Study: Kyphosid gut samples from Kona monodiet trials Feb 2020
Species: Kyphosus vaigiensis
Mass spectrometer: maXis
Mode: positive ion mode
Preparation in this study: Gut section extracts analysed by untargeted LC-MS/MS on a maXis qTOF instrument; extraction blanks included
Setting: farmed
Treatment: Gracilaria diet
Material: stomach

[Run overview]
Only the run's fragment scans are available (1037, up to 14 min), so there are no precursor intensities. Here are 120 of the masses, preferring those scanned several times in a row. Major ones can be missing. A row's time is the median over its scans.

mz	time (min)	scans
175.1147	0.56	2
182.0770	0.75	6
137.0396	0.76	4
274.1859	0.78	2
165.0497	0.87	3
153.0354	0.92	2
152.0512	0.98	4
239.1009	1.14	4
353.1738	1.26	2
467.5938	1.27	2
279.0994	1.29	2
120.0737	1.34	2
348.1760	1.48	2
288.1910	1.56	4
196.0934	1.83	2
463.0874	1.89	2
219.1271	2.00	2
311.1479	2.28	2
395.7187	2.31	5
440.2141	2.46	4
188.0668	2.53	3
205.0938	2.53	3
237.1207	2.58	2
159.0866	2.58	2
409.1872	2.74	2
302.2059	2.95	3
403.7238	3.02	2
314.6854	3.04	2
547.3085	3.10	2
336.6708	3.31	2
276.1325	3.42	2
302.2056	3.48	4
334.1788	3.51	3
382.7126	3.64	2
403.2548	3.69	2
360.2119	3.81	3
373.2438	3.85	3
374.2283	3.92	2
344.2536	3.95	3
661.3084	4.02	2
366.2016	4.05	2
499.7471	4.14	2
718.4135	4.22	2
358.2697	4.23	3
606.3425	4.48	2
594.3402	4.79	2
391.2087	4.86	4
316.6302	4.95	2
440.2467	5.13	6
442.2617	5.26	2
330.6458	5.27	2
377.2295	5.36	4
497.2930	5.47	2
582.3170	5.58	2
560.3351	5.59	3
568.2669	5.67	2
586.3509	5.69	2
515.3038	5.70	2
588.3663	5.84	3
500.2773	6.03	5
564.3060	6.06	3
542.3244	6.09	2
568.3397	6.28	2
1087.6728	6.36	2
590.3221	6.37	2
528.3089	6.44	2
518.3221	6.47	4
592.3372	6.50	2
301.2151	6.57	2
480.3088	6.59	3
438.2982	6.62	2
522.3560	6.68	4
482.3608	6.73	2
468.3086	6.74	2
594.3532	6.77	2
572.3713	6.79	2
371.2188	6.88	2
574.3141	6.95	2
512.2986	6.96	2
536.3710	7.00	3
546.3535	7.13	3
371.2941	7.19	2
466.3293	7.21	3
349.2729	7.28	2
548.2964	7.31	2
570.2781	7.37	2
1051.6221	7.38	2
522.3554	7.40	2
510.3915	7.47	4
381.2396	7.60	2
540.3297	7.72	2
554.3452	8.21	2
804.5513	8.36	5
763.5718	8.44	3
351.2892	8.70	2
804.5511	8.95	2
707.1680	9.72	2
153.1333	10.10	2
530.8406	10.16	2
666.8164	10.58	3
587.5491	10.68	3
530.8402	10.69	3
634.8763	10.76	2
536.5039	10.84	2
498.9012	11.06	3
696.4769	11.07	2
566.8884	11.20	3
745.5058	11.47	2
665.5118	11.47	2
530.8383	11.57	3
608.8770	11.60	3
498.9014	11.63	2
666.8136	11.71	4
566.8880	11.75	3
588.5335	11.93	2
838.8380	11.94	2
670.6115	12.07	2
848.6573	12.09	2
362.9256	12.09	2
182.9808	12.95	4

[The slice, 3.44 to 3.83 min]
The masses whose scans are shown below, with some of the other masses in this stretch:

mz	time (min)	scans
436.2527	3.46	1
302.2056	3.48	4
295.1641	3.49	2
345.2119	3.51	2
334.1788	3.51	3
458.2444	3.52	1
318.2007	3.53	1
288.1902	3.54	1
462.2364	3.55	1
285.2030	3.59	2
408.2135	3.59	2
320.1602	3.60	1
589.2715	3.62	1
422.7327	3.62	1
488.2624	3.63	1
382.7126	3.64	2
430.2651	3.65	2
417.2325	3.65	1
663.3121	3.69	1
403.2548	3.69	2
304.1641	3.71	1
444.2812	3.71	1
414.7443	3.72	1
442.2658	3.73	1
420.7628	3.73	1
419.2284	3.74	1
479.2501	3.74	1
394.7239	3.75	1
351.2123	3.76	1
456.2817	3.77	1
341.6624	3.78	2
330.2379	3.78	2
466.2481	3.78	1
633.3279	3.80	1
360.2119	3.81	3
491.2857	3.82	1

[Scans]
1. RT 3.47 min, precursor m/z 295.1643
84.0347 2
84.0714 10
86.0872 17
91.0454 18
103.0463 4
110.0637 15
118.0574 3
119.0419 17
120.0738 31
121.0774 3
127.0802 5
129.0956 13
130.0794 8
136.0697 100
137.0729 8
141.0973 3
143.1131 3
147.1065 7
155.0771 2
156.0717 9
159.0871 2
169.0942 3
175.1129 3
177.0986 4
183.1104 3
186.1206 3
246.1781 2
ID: Ion formula C15H23N2O4+; adduct and structure open. This scan alone may not settle the call. Much of the strong signal is not assigned to this ion.

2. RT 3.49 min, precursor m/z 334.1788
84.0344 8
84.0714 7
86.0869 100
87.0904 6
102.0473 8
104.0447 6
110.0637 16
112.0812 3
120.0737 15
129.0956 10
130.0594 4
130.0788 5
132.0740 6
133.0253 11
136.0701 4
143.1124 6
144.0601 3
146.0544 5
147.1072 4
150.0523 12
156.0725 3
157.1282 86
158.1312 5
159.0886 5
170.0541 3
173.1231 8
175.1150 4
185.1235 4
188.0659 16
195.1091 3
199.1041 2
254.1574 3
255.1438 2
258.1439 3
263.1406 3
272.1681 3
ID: Ion formula probably C14H28N3O4S+. This scan alone may not settle the call. Much of the strong signal is not assigned to this ion.

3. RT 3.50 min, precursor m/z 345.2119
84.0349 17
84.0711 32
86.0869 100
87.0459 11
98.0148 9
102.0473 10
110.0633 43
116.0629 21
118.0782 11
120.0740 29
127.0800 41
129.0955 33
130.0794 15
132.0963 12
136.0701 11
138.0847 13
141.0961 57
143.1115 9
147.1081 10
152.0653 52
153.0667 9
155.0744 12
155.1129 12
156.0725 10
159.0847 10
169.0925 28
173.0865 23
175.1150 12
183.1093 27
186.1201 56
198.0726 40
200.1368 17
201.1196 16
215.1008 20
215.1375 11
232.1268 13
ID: Ion formula probably C15H29N4O5+. This scan alone may not settle the call. Much of the strong signal is not assigned to this ion.

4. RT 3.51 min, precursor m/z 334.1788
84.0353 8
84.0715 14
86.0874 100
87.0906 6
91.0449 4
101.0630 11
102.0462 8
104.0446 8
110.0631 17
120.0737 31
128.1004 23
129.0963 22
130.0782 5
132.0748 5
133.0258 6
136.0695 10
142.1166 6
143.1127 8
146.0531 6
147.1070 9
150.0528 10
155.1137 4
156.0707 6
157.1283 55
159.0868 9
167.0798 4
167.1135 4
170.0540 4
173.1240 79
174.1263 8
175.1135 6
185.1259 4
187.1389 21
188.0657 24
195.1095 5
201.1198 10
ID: Ion formula C14H28N3O4S+; adduct and structure open. This scan alone may not settle the call. Much of the strong signal is not assigned to this ion.

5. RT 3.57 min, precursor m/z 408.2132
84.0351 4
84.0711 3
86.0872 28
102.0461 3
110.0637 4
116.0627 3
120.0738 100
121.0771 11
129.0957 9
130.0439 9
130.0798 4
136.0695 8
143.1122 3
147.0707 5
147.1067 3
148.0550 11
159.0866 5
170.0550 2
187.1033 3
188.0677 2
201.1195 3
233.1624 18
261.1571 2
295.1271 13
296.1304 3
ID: Ion formula C20H30N3O6+; adduct and structure open. This scan alone may not settle the call. Much of the strong signal is not assigned to this ion.

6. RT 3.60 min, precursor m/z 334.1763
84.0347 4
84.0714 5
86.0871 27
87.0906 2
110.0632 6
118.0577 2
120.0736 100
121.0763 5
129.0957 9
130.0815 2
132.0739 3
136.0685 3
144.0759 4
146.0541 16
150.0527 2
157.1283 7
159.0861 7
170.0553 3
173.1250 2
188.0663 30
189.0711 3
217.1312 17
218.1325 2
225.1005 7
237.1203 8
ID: Ion formula C17H24N3O4+; adduct and structure open. This scan alone may not settle the call. Much of the strong signal is not assigned to this ion.

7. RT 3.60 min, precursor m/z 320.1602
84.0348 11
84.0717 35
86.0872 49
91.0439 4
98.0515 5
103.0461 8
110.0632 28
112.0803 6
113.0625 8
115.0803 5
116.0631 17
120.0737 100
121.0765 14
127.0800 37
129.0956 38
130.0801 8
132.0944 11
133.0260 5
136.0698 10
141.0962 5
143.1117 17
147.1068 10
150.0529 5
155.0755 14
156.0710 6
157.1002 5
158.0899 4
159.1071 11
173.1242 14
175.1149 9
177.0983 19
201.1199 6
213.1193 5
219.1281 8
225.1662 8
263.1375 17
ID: Ion formula C16H22N3O4+; adduct and structure open. This scan alone may not settle the call. Much of the strong signal is not assigned to this ion.

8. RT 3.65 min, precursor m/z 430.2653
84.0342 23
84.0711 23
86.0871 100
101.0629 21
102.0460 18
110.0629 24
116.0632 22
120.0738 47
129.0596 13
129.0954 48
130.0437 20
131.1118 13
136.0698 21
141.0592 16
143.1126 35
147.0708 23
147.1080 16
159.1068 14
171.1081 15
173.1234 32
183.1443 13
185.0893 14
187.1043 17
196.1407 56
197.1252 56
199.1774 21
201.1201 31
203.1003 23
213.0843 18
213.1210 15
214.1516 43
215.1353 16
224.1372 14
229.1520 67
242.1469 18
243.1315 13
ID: Ion formula probably C19H36N5O6+. This scan alone may not settle the call.

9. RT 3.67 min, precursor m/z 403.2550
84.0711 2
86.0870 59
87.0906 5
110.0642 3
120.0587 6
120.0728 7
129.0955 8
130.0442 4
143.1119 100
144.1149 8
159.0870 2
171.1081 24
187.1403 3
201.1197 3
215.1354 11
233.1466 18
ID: Ion formula probably C18H35N4O6+. This scan alone may not settle the call. Much of the strong signal is not assigned to this ion.

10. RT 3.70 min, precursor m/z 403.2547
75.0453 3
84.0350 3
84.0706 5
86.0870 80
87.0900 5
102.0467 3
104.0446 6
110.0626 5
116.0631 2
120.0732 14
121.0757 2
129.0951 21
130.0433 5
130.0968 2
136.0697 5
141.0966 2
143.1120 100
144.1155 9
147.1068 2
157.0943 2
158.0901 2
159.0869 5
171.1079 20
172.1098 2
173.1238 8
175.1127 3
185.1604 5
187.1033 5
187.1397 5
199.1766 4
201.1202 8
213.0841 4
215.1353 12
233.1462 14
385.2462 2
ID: Ion formula C18H35N4O6+; adduct and structure open. This scan alone may not settle the call. Much of the strong signal is not assigned to this ion.

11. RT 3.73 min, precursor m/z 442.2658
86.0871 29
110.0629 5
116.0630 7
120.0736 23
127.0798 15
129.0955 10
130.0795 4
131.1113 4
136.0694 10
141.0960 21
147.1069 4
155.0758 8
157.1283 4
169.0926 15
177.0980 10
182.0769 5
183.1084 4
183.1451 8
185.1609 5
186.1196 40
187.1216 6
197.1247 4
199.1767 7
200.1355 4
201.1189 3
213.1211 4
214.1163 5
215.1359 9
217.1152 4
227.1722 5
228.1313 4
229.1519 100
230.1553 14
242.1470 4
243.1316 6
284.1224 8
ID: Ion formula C20H36N5O6+; adduct and structure open. This scan alone may not settle the call.

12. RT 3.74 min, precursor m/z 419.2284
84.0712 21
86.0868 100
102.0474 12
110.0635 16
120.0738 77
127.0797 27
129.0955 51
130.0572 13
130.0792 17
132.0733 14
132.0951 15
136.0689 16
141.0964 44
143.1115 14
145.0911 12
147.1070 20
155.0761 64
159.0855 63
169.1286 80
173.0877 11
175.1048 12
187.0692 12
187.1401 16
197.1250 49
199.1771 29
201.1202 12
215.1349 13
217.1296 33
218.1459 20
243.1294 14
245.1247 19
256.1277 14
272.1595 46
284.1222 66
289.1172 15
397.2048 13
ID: Ion formula probably C21H31N4O5+. This scan alone may not settle the call. Much of the strong signal is not assigned to this ion.

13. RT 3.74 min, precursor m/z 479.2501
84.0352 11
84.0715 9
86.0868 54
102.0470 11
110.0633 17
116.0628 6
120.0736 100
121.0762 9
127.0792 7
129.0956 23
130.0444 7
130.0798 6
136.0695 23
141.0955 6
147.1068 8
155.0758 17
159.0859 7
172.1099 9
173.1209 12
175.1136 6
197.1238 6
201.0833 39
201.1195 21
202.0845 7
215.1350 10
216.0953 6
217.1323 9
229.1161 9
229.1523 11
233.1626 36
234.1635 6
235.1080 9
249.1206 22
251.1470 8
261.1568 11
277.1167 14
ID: Ion formula C23H35N4O7+; adduct and structure open. This scan alone may not settle the call. Much of the strong signal is not assigned to this ion.

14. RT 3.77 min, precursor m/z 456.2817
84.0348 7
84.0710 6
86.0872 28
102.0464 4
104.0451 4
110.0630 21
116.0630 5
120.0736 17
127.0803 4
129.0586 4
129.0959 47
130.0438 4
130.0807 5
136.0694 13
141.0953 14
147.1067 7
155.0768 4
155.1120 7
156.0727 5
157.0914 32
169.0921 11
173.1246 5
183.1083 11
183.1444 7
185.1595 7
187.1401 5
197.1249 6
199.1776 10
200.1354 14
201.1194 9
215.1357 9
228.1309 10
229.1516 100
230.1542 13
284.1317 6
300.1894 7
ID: Ion formula probably C21H38N5O6+. This spectrum alone may not be enough to confirm it. Much of the strong signal is not assigned to this ion.

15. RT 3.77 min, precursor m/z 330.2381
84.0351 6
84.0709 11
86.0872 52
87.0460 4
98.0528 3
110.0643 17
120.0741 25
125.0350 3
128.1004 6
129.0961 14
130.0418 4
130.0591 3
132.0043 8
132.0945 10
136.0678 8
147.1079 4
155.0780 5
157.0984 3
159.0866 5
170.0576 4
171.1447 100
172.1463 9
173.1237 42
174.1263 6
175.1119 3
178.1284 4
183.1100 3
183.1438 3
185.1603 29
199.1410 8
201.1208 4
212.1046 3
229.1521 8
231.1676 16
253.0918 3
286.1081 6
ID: Ion formula probably C16H32N3O4+. This scan alone may not settle the call. Much of the strong signal is not assigned to this ion.

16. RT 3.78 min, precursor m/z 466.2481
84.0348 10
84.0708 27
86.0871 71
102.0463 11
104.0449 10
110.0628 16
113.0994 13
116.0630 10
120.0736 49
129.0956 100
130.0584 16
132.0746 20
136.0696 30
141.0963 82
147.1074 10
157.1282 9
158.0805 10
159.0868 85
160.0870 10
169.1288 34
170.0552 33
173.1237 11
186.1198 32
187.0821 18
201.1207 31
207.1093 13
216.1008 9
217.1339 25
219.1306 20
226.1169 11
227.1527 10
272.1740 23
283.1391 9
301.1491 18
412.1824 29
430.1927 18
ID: By mass alone: 170.0552 C6H8N3O3+, 158.0805 C7H12NO3+. No confident formula. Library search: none.

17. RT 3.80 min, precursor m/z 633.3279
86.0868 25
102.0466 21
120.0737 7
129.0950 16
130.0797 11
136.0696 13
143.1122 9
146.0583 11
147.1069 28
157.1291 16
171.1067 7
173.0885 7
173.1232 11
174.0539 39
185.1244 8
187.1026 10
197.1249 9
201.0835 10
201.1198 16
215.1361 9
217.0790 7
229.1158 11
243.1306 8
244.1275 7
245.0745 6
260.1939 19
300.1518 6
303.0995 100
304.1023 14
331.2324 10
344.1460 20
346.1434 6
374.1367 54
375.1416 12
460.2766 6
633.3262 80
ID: C27H49N6O9S+; most likely C27H48N6O9S as [M+H]+. No structure assigned. Estimated probability 0.75.
Fragment ions: 633.3262 C27H49N6O9S+ (precursor); 460.2766 C17H42N5O7S+; 374.1367 C15H24N3O6S+; 331.2324 C15H31N4O4+; 300.1518 C17H22N3S+; 245.0745 C9H13N2O6+; 244.1275 C10H18N3O4+; 229.1158 C8H15N5O3+•; 201.0835 C6H11N5O3+•; 174.0539 C10H8NO2+; 146.0583 C9H8NO+; 102.0466 C8H6+•

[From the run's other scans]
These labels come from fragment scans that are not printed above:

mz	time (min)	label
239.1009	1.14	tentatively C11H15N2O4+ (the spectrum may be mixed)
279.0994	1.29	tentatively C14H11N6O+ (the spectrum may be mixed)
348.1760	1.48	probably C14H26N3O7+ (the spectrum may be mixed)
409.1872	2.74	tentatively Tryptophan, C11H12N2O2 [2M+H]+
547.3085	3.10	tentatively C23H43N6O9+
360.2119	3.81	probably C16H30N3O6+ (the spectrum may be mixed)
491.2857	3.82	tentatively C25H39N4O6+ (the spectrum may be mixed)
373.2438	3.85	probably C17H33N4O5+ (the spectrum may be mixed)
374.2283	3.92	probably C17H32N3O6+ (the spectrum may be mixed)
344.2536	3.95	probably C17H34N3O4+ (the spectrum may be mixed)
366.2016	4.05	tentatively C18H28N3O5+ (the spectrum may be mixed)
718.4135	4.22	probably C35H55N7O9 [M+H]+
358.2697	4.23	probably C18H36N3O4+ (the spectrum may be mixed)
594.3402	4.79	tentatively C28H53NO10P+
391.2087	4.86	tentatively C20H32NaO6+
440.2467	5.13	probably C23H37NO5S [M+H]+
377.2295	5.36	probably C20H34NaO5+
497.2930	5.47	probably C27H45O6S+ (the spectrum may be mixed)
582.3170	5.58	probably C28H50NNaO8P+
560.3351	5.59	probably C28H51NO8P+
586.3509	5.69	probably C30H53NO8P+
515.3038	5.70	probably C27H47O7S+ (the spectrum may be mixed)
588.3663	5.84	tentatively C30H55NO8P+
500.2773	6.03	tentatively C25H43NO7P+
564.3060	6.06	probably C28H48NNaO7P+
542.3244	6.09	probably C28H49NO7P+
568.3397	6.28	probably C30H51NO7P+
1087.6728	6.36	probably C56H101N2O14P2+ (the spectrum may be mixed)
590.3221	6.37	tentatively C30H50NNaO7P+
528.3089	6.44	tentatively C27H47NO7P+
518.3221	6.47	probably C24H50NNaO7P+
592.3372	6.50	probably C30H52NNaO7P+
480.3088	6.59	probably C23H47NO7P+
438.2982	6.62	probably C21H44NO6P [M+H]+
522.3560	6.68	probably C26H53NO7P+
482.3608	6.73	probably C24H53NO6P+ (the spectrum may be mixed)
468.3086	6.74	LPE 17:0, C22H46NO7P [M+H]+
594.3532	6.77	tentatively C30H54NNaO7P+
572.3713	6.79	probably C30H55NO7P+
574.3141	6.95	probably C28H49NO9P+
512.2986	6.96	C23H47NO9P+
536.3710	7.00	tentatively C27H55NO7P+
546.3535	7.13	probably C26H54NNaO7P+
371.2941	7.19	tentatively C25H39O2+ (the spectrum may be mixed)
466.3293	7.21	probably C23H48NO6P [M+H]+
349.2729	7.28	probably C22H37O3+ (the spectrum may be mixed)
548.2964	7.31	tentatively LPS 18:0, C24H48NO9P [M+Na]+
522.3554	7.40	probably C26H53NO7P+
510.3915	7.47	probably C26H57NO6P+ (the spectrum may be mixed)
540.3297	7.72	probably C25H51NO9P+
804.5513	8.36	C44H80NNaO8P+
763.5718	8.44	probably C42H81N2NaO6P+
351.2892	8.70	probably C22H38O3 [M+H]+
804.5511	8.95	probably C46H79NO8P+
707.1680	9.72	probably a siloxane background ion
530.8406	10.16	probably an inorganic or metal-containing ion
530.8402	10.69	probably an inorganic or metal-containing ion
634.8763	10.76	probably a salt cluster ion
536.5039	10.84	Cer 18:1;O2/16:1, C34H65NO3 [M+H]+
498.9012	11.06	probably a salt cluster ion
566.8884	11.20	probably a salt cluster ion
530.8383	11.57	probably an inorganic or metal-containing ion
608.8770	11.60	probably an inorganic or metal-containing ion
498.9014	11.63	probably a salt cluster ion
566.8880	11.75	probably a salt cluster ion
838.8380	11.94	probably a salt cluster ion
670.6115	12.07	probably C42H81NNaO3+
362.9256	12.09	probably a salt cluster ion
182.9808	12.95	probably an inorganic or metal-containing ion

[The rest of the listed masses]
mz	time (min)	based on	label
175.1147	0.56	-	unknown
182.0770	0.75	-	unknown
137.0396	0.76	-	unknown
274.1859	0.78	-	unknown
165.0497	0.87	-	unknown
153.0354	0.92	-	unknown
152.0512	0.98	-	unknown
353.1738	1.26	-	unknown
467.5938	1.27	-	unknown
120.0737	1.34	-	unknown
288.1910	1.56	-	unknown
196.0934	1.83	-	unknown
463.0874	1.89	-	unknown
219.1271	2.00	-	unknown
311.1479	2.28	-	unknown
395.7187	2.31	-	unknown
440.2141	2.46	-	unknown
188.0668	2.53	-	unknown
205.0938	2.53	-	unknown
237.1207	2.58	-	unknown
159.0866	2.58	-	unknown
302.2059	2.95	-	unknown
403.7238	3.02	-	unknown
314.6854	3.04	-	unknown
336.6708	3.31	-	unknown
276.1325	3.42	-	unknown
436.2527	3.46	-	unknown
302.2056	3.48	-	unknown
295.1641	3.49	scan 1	probably C15H23N2O4+ (the spectrum may be mixed)
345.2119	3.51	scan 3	tentatively C15H29N4O5+ (the spectrum may be mixed)
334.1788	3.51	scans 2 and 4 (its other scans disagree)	tentatively C14H28N3O4S+ (the spectrum may be mixed)
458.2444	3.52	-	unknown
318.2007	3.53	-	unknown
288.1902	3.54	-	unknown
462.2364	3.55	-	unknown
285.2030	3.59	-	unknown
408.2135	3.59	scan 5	probably C20H30N3O6+ (the spectrum may be mixed)
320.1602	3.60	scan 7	probably C16H22N3O4+ (the spectrum may be mixed)
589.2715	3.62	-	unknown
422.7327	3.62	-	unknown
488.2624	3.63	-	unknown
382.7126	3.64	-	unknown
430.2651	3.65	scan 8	tentatively C19H36N5O6+
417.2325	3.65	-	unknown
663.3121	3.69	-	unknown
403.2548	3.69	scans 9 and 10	tentatively C18H35N4O6+ (the spectrum may be mixed)
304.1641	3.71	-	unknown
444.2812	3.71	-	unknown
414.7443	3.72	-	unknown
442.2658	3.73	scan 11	probably C20H36N5O6+
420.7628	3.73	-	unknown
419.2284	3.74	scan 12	tentatively C21H31N4O5+ (the spectrum may be mixed)
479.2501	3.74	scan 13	probably C23H35N4O7+ (the spectrum may be mixed)
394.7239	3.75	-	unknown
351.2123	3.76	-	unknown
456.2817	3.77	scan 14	tentatively C21H38N5O6+ (the spectrum may be mixed)
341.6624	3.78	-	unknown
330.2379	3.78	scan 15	tentatively C16H32N3O4+ (the spectrum may be mixed)
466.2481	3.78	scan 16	unknown
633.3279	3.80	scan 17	probably C27H48N6O9S [M+H]+
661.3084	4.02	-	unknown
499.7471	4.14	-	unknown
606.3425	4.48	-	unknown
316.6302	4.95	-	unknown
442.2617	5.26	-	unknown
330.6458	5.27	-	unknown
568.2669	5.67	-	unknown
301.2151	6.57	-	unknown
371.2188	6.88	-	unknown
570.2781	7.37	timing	probably [M+2Na-H]+ of the molecule that gives 548.2964 (tentatively LPS 18:0)
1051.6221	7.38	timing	probably [2M+H]+ of the molecule that gives 548.2964 (tentatively LPS 18:0)
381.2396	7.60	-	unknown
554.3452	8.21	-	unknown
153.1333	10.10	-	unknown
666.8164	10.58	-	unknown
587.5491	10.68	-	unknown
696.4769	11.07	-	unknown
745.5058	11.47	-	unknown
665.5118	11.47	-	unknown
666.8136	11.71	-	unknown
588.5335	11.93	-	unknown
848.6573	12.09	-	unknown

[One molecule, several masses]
- At 7.31 min, 3 masses probably come from one molecule, tentatively LPS 18:0 (C24H48NO9P): 548.2964 [M+Na]+, 570.2781 [M+2Na-H]+ and 1051.6221 [2M+H]+.